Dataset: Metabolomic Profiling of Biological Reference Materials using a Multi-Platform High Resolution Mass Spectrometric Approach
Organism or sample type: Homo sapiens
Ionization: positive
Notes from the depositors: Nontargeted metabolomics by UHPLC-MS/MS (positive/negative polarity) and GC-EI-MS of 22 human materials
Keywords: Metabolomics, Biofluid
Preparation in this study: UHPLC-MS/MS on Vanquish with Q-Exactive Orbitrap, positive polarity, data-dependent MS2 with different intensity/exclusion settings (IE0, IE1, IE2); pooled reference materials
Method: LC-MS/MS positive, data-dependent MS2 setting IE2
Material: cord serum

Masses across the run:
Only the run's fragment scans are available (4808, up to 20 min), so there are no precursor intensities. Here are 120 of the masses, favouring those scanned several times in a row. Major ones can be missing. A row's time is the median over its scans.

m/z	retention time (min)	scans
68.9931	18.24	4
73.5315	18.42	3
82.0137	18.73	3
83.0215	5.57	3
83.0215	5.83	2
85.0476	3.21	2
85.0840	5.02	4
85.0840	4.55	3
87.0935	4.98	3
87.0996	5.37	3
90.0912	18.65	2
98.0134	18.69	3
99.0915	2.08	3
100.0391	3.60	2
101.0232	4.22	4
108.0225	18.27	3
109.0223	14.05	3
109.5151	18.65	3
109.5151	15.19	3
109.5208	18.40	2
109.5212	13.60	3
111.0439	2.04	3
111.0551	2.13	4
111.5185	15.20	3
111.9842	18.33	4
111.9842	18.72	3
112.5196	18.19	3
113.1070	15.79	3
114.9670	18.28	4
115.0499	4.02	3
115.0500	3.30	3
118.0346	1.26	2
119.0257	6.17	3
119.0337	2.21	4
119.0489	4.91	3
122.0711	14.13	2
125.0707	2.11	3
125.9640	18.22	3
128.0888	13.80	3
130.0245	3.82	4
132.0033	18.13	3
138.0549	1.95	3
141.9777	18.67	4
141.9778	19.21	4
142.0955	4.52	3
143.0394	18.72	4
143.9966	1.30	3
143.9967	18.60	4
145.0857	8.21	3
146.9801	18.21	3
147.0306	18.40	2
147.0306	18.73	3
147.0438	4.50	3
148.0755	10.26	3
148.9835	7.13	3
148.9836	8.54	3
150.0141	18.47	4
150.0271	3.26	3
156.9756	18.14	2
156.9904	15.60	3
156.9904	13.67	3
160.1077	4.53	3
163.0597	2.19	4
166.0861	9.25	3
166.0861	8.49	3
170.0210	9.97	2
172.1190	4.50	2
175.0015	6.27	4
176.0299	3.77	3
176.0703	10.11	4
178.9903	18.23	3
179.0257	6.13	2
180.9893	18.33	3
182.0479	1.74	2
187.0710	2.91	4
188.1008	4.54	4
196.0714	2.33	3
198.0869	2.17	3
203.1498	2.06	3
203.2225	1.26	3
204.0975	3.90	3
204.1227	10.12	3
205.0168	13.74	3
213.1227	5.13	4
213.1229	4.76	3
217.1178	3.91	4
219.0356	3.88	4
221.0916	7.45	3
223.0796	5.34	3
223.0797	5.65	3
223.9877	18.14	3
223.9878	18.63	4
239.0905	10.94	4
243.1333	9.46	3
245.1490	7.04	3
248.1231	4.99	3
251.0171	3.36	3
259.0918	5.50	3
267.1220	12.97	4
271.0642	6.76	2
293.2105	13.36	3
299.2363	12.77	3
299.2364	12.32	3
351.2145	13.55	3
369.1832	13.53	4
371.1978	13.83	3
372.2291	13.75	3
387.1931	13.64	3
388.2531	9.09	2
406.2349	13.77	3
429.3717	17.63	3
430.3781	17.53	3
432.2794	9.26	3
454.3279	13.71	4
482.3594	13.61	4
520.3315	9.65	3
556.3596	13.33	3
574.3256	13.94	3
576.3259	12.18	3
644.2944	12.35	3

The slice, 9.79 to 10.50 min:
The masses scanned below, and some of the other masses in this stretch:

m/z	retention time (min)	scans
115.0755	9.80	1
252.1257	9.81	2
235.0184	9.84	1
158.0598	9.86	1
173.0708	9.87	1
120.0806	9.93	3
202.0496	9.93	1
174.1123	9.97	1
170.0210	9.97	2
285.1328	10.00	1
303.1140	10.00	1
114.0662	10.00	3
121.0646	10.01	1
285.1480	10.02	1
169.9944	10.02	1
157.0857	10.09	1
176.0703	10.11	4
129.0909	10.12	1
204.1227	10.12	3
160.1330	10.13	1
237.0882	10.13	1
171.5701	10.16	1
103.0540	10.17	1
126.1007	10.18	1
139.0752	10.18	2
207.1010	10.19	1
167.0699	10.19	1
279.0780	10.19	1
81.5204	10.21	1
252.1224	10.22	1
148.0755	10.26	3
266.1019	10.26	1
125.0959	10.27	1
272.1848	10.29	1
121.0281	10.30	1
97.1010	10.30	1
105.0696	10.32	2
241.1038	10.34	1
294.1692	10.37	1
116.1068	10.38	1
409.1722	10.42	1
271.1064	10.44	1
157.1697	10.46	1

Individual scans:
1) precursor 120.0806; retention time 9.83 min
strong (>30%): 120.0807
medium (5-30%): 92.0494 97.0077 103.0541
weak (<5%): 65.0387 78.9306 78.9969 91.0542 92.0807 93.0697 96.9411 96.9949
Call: The ion is C8H10N+. Confidence 1.00.
Peak formulas, by exact mass: 65.0387: C5H5+; 91.0542: C7H7+; 92.0494: C6H6N+; 93.0697: C7H9+; 103.0541: C8H7+; 120.0807: C8H10N+ precursor

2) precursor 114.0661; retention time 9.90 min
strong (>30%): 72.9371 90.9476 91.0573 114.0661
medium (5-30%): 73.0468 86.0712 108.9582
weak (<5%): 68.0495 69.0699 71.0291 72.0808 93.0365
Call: Best ion formula, uncertain: C4H8N3O+. This spectrum alone may not be enough to confirm it. Much of the strong signal is not assigned to this ion.

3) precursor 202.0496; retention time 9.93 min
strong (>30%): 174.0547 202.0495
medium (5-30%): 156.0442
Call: The ion is C11H8NO3+. Confidence 1.00.
Peak formulas, by exact mass: 156.0442: C10H6NO+; 174.0547: C10H8NO2+; 202.0495: C11H8NO3+ precursor

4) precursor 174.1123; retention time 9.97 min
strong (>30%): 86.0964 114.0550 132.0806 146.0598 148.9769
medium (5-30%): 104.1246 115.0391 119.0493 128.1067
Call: Tentatively N-Acetyl-allo-isoleucine, CCC(C)C(NC(C)=O)C(=O)O or a related isomer (C8H15NO3, [M+H]+).

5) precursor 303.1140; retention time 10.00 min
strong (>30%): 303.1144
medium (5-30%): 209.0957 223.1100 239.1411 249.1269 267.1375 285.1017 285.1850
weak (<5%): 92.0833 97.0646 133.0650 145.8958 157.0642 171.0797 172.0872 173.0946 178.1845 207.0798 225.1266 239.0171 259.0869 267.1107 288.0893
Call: Best ion formula, uncertain: C18H20ClO2+. Confidence 0.78.
Peak formulas, by exact mass: 97.0646: C6H9O+; 133.0650: C9H9O+; 157.0642: C11H9O+; 171.0797: C12H11O+; 172.0872: C12H12O+•; 207.0798: C15H11O+; 209.0957: C15H13O+; 225.1266: C16H17O+; 249.1269: C18H17O+; 267.1375: C18H19O2+; 303.1144: C18H20ClO2+ precursor

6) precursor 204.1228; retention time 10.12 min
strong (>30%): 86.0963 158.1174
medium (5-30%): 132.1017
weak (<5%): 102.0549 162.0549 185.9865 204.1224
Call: The ion is C9H18NO4+. Confidence 1.00.
Peak formulas, by exact mass: 86.0963: C5H12N+; 132.1017: C6H14NO2+; 158.1174: C8H16NO2+; 204.1224: C9H18NO4+ precursor

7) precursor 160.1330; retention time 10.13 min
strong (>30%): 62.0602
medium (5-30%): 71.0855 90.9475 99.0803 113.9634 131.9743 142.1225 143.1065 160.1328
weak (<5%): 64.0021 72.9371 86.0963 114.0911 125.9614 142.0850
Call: The ion is C8H18NO2+. Confidence 1.00. Class: Organonitrogen compounds.
Peak formulas, by exact mass: 62.0602: C2H8NO+; 71.0855: C5H11+; 86.0963: C5H12N+; 99.0803: C6H11O+; 142.1225: C8H16NO+; 143.1065: C8H15O2+; 160.1328: C8H18NO2+ precursor

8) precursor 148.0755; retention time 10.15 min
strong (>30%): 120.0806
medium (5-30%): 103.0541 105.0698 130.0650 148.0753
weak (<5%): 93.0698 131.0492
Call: The ion is C9H10NO+. Confidence 1.00.
Peak formulas, by exact mass: 93.0698: C7H9+; 103.0541: C8H7+; 105.0698: C8H9+; 120.0806: C8H10N+; 130.0650: C9H8N+; 148.0753: C9H10NO+ precursor

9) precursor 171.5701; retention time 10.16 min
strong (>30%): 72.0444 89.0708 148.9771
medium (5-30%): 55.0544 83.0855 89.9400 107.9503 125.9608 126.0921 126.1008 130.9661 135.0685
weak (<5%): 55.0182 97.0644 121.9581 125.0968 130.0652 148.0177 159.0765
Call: Unknown.

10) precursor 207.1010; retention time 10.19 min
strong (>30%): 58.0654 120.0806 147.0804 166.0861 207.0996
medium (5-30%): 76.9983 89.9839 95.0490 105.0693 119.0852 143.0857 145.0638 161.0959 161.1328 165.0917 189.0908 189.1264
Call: Precursor loses H2O to 189.0908, CH2O2 to 161.0959, C2H4O2 to 147.0804, CH2O2 + H2O to 143.0857. Low-mass fragments fit 143.0857 C11H11+, 119.0852 C9H11+, 105.0693 C8H9+, 95.0490 C6H7O+, 58.0654 C3H8N+.

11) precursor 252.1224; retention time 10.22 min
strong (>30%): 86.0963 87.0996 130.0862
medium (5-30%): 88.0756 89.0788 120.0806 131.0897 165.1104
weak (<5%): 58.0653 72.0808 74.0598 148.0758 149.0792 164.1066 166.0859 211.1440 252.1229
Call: Best ion formula, uncertain: C13H18NO4+. Confidence 0.80.
Peak formulas, by exact mass: 58.0653: C3H8N+; 86.0963: C5H12N+; 88.0756: C4H10NO+; 120.0806: C8H10N+; 130.0862: C6H12NO2+; 252.1229: C13H18NO4+ precursor

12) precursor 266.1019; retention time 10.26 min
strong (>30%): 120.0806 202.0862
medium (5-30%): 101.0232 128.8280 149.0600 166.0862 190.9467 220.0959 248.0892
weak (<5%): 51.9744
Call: Likely N-succinyl-phenylalanine, O=C(O)CCC(=O)NC(Cc1ccccc1)C(=O)O (C13H15NO5, [M+H]+). Confidence 0.74. Class: Carboxylic acids and derivatives.
Candidates for C13H15NO5 [M+H]+, with the chance of each: 74% N-succinyl-phenylalanine, O=C(O)CCC(=O)NC(Cc1ccccc1)C(=O)O; 26% other
Peak formulas, by exact mass: 101.0232: C4H5O3+ from *C(=O)CCC(=O)O; 120.0806: C8H10N+ phenylalanine immonium; 149.0600: C9H9O2+ from *C(Cc1ccccc1)C(=O)O; 166.0862: C9H12NO2+ from *NC(Cc1ccccc1)C(=O)O; 202.0862: C12H12NO2+; 220.0959: C12H14NO3+

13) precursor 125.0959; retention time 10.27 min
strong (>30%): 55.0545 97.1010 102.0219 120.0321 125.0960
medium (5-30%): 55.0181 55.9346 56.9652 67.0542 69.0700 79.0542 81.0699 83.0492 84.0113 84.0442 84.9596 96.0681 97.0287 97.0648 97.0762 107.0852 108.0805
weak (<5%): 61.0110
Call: The ion is C8H13O+. Confidence 1.00.
Peak formulas, by exact mass: 55.0181: C3H3O+; 55.0545: C4H7+; 67.0542: C5H7+; 69.0700: C5H9+; 79.0542: C6H7+; 81.0699: C6H9+; 83.0492: C5H7O+; 97.0648: C6H9O+; 97.1010: C7H13+; 107.0852: C8H11+; 125.0960: C8H13O+ precursor

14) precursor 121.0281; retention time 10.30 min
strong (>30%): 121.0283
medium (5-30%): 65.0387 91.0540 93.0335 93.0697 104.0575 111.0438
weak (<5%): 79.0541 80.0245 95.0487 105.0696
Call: [M+H-H2O]+ of C7H6O3; best candidate, uncertain: Salicylic acid, O=C(O)c1ccccc1O.

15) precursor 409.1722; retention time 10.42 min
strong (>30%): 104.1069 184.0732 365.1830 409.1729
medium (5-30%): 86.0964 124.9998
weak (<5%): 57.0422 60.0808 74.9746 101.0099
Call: Precursor loses CO2 to 365.1830. Low-mass fragments fit 104.1069 C5H14NO+, 86.0964 C5H12N+. Possible markers: 104.1069 (choline).

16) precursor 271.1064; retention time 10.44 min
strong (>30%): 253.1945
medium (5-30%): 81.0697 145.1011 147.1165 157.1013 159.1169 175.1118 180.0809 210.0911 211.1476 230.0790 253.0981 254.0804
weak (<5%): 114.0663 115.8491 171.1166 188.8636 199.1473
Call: Precursor loses NH3 to 254.0804. Low-mass fragments fit 157.1013 C12H13+, 147.1165 C11H15+, 145.1011 C11H13+, 81.0697 C6H9+.

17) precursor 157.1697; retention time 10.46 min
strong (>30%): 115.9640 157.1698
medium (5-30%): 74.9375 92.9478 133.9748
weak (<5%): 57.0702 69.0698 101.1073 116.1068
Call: Precursor loses C4H8 to 101.1073. Low-mass fragments fit 101.1073 C5H13N2+.

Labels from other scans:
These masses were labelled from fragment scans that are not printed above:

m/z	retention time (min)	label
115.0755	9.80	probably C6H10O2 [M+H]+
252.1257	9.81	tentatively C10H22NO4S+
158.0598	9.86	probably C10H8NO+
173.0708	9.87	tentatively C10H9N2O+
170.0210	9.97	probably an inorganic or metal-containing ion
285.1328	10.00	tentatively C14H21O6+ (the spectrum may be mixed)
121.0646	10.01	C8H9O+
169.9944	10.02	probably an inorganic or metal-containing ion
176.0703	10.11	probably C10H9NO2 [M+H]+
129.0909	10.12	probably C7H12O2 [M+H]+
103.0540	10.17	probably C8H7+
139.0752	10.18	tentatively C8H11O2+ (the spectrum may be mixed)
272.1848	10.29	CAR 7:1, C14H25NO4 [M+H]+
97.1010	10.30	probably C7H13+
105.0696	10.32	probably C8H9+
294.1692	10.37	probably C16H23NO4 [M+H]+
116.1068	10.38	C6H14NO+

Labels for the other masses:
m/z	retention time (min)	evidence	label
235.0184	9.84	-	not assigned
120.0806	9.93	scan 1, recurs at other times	C8H10N+ (perhaps background, or a peak's tail)
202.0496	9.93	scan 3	C11H8NO3+
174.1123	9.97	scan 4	tentatively N-Acetyl-allo-isoleucine or an isomer, C8H15NO3 [M+H]+
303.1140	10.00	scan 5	tentatively C18H20ClO2+
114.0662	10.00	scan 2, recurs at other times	tentatively C4H8N3O+ (the spectrum may be mixed) (perhaps background, or a peak's tail)
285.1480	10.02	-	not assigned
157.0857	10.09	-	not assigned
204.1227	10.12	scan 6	C9H18NO4+
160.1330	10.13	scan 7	C8H18NO2+
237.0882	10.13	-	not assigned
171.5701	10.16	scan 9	not assigned
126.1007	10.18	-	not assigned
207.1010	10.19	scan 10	not assigned
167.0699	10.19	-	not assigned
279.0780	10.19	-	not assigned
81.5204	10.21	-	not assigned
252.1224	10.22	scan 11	tentatively C13H18NO4+
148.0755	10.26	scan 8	C9H10NO+
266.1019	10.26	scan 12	likely N-succinyl-phenylalanine, C13H15NO5 [M+H]+
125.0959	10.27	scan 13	C8H13O+
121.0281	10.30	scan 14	tentatively Salicylic acid, C7H6O3 [M+H-H2O]+
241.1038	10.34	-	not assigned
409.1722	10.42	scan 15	not assigned
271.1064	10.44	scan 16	not assigned
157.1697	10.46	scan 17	not assigned